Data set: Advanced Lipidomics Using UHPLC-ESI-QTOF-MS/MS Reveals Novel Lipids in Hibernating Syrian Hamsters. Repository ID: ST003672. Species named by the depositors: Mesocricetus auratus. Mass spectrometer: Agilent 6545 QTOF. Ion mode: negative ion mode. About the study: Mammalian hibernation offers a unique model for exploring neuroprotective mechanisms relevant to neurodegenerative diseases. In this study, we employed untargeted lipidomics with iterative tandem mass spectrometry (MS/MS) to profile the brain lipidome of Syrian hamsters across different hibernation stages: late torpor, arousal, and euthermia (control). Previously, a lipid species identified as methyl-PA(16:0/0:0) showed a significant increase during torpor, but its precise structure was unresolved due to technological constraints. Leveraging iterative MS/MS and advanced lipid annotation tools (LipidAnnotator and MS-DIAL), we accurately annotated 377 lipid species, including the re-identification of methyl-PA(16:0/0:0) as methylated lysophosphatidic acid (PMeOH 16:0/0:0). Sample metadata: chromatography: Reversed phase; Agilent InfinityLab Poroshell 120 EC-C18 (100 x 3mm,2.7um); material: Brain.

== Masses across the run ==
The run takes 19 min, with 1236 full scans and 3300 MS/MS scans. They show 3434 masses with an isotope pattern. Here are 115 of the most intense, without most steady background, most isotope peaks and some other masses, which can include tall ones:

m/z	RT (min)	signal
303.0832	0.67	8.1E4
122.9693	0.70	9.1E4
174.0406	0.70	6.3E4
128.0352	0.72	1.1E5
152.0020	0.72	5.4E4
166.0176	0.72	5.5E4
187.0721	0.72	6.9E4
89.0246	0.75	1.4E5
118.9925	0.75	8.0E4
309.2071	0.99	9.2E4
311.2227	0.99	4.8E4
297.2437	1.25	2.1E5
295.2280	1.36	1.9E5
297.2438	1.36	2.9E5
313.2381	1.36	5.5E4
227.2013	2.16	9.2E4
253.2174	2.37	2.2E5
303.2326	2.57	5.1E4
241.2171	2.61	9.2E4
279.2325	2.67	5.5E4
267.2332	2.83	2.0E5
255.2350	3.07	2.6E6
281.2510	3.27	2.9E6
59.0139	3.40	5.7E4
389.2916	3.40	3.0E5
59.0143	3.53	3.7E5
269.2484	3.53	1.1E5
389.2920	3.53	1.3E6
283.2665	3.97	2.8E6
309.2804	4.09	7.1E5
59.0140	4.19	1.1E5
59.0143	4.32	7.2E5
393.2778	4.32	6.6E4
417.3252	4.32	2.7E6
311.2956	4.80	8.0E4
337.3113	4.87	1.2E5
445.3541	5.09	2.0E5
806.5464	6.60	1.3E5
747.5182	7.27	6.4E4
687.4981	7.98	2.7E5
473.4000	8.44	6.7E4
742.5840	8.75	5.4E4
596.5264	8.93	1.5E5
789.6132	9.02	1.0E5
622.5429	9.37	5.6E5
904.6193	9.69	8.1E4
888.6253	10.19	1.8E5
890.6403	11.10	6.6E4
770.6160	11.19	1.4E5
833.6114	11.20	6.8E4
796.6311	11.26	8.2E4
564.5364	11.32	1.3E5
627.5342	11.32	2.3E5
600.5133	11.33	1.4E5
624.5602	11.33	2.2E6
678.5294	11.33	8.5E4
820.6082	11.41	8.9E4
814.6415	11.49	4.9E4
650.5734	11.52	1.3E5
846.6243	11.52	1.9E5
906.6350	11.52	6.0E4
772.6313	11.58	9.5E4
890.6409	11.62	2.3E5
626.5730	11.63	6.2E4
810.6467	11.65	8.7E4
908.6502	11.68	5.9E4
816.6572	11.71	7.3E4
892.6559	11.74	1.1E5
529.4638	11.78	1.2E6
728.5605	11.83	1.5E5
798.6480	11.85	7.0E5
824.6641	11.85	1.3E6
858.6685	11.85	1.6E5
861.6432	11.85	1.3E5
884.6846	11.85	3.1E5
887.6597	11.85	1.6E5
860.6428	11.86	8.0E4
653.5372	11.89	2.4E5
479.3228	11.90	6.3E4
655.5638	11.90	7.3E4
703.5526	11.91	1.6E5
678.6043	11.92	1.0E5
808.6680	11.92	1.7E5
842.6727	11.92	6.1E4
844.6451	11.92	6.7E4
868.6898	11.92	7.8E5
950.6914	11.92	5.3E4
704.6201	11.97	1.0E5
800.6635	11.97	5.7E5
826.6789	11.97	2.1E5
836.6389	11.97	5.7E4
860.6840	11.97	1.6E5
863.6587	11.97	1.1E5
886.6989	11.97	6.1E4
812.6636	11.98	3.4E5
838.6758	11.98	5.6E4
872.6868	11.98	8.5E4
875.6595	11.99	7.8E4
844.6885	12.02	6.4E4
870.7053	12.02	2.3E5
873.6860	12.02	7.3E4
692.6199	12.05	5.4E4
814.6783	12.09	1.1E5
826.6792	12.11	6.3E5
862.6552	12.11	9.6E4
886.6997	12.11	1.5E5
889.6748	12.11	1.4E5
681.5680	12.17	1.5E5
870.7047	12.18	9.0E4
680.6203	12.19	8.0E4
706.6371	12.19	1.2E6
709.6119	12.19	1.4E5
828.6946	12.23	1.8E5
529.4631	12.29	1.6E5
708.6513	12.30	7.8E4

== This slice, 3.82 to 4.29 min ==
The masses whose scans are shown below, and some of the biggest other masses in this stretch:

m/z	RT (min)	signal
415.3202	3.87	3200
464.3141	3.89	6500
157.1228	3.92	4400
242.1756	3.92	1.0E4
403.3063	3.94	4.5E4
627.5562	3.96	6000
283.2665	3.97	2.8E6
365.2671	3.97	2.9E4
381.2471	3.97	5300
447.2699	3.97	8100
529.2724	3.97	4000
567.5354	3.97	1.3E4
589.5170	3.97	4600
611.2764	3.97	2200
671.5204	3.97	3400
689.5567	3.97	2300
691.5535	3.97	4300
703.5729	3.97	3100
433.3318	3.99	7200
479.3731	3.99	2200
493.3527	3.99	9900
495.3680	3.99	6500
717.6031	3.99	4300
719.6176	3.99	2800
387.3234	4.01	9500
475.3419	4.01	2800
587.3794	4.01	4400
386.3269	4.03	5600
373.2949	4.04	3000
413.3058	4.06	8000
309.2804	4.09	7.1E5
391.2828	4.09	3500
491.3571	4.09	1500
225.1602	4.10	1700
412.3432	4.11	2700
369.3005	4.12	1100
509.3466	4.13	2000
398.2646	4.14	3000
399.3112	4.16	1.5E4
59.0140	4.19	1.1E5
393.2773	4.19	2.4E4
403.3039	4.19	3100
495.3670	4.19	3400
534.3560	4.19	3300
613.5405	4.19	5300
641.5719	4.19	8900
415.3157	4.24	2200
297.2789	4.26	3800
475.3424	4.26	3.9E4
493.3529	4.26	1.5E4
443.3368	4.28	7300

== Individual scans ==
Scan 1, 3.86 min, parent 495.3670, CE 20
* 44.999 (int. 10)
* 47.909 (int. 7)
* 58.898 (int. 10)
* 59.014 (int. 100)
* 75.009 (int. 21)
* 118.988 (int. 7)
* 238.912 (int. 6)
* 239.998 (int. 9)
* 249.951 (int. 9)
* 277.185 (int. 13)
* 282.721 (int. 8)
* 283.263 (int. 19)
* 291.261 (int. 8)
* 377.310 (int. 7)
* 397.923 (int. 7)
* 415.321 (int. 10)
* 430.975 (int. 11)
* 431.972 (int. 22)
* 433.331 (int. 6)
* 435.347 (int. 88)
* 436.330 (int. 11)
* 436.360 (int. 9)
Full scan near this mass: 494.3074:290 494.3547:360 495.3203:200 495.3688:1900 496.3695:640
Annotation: Ion formula probably C29H51O6-.
Peak assignments:
- 435.347: C27H47O4- (C2H4O2 lost)
- 433.331: C27H45O4- (C2H6O2 lost)
- 415.321: C27H43O3-
- 283.263: C18H35O2-
- 75.009: C2H3O3-
- 59.014: C2H3O2-
- 44.999: CHO2-

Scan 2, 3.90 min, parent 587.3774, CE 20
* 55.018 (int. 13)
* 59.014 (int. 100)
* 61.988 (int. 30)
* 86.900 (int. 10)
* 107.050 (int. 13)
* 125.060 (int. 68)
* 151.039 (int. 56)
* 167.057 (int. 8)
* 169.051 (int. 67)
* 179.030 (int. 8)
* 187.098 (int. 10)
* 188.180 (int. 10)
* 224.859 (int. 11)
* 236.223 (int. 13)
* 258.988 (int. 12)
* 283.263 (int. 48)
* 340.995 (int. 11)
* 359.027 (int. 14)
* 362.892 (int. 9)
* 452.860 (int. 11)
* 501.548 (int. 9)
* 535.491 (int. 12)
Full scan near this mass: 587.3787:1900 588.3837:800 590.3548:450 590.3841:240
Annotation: Small ions: 107.050 C7H7O-, 59.014 C2H3O2-.

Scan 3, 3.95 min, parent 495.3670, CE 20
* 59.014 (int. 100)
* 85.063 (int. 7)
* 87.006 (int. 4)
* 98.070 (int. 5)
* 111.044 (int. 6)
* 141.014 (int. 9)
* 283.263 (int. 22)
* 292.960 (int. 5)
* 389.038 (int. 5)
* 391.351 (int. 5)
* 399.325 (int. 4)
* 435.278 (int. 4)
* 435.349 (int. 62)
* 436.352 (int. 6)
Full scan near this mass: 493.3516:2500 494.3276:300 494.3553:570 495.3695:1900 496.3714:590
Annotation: The ion is C29H51O6-.
Peak assignments:
- 399.325: C27H43O2-
- 283.263: C18H35O2-
- 111.044: C6H7O2-
- 59.014: C2H3O2-

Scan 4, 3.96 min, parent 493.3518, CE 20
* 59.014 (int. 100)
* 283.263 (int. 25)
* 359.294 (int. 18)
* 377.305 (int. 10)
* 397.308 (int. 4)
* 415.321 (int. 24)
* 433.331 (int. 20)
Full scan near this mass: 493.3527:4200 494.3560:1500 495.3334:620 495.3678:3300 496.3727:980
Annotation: The ion is C29H49O6-.
Peak assignments:
- 433.331: C27H45O4- (C2H4O2 lost)
- 415.321: C27H43O3- (C2H6O3 lost)
- 377.305: C24H41O3-
- 359.294: C24H39O2-
- 283.263: C18H35O2-
- 59.014: C2H3O2-

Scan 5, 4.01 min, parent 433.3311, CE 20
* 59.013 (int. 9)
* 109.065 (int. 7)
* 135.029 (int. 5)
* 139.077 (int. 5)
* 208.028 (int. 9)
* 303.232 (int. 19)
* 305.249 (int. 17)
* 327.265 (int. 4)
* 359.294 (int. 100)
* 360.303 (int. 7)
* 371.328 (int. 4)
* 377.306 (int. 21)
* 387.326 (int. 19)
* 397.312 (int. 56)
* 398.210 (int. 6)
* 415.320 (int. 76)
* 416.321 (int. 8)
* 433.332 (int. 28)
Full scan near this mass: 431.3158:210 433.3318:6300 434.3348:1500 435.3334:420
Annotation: Comes out with scan 4, which has this ion among its fragments, so it may be a piece broken off in the ion source. From this scan alone: The ion is C27H45O4-.
Peak assignments:
- 433.332: C27H45O4- precursor
- 415.320: C27H43O3- (H2O lost)
- 387.326: C26H43O2- (CH2O2 lost)
- 377.306: C24H41O3- (C3H4O lost)
- 359.294: C24H39O2- (C3H6O2 lost)
- 305.249: C20H33O2-
- 303.232: C20H31O2-
- 139.077: C8H11O2-
- 109.065: C7H9O-
- 59.013: C2H3O2-

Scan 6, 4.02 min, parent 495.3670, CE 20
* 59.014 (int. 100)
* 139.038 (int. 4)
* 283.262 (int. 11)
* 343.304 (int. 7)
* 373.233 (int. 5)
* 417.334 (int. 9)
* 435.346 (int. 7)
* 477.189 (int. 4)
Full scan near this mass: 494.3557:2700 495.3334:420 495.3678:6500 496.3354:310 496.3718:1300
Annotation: Ion formula probably C29H51O6-.
Peak assignments:
- 435.346: C27H47O4- (C2H4O2 lost)
- 59.014: C2H3O2-

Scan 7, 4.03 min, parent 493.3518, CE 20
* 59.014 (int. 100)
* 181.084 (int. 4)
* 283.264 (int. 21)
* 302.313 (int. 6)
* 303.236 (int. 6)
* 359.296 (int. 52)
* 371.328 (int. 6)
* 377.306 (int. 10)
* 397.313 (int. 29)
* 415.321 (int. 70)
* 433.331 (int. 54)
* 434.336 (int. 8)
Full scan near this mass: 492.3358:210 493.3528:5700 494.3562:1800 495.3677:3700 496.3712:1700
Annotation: The ion is C29H49O6-.
Peak assignments:
- 433.331: C27H45O4- (C2H4O2 lost)
- 415.321: C27H43O3- (C2H6O3 lost)
- 377.306: C24H41O3-
- 359.296: C24H39O2-
- 283.264: C18H35O2-
- 59.014: C2H3O2-

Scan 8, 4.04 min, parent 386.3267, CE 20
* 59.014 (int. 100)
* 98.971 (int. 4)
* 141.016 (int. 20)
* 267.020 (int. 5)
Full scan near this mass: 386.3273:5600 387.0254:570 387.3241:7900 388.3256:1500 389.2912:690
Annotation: Ion formula probably C22H44NO4-.
Peak assignments:
- 59.014: C2H3O2-

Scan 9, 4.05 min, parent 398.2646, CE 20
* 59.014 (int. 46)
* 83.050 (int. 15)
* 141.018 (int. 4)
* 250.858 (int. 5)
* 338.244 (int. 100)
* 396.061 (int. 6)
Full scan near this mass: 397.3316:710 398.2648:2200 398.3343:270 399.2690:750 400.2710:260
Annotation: Ion formula probably C20H36N3O5-.
Peak assignments:
- 338.244: C18H32N3O3- (C2H4O2 lost)
- 83.050: C5H7O-
- 59.014: C2H3O2-

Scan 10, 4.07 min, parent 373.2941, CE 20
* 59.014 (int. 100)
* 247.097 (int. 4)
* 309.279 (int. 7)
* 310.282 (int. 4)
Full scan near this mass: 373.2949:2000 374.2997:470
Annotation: Tentative formulas, best first: C21H41O5-, score 0.53. The first would be C21H42O5 as [M-H]-. If C21H41O5-: fragment formulas: 309.279 C20H37O2-, 59.014 C2H3O2-.

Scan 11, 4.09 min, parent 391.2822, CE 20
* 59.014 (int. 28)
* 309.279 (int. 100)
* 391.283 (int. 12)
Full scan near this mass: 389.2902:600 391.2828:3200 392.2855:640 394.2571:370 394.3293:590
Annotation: The ion is C22H40NaO4-. Another ion of the same compound would help confirm this.
Peak assignments:
- 391.283: C22H40NaO4- precursor
- 309.279: C20H37O2- (C2H3NaO2 lost)
- 59.014: C2H3O2-

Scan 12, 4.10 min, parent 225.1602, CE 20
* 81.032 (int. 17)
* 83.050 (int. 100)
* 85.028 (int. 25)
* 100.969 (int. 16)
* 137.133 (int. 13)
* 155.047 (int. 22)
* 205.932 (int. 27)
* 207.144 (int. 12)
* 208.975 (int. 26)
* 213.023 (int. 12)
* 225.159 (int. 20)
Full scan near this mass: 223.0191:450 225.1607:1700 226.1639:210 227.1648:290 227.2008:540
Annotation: Ion formula probably C12H21N2O2-. Much of the strong signal is not assigned to this ion.

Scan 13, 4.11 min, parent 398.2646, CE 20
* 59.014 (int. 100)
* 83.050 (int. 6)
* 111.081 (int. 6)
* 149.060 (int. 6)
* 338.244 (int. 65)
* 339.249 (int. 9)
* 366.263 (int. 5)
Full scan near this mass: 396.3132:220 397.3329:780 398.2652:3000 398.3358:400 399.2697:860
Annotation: Ion formula probably C20H36N3O5-.
Peak assignments:
- 338.244: C18H32N3O3- (C2H4O2 lost)
- 149.060: C9H9O2-
- 111.081: C7H11O-
- 83.050: C5H7O-
- 59.014: C2H3O2-

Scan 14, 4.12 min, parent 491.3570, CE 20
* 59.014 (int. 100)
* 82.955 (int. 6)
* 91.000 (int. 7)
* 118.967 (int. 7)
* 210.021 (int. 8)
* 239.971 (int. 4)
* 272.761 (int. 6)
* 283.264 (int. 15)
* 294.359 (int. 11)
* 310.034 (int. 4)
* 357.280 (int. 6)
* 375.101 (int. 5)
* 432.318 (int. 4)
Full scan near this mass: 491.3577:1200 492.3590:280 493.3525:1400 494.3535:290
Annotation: Ion formula probably C26H51O8-.
Peak assignments:
- 357.280: C24H37O2-
- 283.264: C18H35O2-
- 59.014: C2H3O2-

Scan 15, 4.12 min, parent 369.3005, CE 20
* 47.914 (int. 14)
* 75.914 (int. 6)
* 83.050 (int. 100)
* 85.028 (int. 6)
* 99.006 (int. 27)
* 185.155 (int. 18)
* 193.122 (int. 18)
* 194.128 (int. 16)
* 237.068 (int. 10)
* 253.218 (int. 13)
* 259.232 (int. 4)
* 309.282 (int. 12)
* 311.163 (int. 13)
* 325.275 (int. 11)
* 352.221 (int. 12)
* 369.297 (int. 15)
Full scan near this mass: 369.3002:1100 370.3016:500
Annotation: The ion is C22H41O4-.

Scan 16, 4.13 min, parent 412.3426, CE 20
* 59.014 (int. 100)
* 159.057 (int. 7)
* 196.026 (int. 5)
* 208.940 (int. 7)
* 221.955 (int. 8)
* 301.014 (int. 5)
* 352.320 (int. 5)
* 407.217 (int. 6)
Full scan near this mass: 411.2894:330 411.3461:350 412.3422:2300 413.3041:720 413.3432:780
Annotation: Ion formula probably C24H46NO4-.
Peak assignments:
- 352.320: C22H42NO2- (C2H4O2 lost)
- 59.014: C2H3O2-

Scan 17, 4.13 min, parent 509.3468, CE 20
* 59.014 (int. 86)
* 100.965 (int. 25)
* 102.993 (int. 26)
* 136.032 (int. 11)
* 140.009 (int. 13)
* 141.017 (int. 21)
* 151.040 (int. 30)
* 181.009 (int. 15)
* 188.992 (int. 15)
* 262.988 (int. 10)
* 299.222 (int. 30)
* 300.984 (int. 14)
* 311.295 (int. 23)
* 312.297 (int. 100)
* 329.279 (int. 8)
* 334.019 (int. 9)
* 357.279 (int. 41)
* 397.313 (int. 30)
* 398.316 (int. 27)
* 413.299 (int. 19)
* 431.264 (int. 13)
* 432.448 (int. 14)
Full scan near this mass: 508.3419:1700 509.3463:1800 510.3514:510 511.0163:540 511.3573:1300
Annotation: Ion formula probably C29H49O7-.

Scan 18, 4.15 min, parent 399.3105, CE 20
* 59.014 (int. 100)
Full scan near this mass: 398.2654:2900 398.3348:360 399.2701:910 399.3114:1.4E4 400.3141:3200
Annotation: The ion is C23H43O5-.
Peak assignments:
- 59.014: C2H3O2-

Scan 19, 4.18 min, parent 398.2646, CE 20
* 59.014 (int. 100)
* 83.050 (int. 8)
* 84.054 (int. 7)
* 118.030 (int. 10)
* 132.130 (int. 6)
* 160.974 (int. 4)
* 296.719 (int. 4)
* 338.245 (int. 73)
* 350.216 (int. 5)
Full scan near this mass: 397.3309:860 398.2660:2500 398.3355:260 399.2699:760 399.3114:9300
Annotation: Ion formula probably C20H36N3O5-.
Peak assignments:
- 338.245: C18H32N3O3- (C2H4O2 lost)
- 118.030: C7H4NO-
- 83.050: C5H7O-
- 59.014: C2H3O2-

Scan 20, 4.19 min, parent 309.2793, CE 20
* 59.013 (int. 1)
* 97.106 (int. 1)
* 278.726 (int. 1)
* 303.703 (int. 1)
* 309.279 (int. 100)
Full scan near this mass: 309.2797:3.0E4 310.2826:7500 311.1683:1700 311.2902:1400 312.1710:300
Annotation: C20H37O2-; most likely C20H38O2 as [M-H]-. No structure assigned.

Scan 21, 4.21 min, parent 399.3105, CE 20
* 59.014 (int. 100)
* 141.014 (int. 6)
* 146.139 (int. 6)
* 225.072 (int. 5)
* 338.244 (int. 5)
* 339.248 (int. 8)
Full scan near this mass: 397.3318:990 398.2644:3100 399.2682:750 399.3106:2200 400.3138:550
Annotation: Ion formula probably C23H43O5-.
Peak assignments:
- 59.014: C2H3O2-

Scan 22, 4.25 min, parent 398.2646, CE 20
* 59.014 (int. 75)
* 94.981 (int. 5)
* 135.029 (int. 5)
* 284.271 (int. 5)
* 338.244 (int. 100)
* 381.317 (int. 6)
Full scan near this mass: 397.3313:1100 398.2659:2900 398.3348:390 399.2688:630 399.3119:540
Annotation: Ion formula probably C20H36N3O5-.
Peak assignments:
- 338.244: C18H32N3O3- (C2H4O2 lost)
- 284.271: C16H34N3O-
- 135.029: C4H7O5-
- 59.014: C2H3O2-

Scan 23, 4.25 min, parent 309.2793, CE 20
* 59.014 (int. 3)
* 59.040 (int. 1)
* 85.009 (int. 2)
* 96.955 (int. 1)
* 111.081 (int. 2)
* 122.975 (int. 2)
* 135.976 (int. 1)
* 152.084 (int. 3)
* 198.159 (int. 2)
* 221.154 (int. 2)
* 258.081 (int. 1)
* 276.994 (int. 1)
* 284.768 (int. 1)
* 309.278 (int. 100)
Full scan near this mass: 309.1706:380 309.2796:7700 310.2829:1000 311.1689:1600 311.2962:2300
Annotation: Ion formula probably C20H37O2-.

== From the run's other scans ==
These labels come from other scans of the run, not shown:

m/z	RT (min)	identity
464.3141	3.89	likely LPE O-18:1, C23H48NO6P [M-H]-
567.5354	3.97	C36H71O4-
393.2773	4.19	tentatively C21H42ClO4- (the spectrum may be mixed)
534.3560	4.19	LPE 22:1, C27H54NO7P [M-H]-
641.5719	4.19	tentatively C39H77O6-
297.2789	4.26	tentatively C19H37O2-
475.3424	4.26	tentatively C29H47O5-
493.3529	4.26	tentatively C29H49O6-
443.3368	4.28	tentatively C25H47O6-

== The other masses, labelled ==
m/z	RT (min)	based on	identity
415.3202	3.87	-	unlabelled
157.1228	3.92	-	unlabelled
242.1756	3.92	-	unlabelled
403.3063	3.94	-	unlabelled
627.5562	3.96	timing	probably [M+CH3COO]- of the molecule that gives 567.5354 (C36H72O4)
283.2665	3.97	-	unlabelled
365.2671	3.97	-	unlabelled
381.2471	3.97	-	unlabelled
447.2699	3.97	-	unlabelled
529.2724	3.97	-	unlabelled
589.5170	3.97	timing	probably [M+Na-2H]- of the molecule that gives 567.5354 (C36H72O4)
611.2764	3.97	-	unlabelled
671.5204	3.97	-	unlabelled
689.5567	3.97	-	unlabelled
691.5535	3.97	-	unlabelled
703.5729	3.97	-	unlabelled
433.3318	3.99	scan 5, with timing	C27H45O4-, probably an in-source fragment of the molecule that gives 493.3527 (C29H49O6-)
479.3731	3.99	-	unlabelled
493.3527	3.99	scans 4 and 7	C29H49O6-
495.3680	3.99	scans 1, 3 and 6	tentatively C29H51O6-
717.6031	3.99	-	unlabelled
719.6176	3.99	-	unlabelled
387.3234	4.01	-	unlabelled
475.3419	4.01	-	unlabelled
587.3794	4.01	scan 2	unlabelled
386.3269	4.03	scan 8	tentatively C22H44NO4-
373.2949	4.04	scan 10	unlabelled
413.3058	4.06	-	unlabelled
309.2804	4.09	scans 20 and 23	probably C20H38O2 [M-H]-
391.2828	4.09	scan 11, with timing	probably [M-H+CH3COONa]- of the molecule that gives 309.2804 (C20H38O2)
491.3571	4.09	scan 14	tentatively C26H51O8-
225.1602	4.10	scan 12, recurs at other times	tentatively C12H21N2O2- (the spectrum may be mixed) (perhaps background, or a peak's tail)
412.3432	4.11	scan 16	tentatively C24H46NO4-
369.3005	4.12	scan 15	probably C22H41O4-
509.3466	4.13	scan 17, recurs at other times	tentatively C29H49O7- (perhaps background, or a peak's tail)
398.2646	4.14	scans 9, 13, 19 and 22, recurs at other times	tentatively C20H36N3O5- (perhaps background, or a peak's tail)
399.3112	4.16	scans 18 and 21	C23H43O5-
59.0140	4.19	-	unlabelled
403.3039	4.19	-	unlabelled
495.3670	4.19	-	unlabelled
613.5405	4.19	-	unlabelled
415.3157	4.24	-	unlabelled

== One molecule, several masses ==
- At 3.97 min, 3 masses probably come from one molecule, C36H72O4: 567.5354 [M-H]-, 627.5562 [M+CH3COO]- and 589.5170 [M+Na-2H]-.
- At 4.09 min, 2 masses probably come from one molecule, C20H38O2: 309.2804 [M-H]- and 391.2828 [M-H+CH3COONa]-.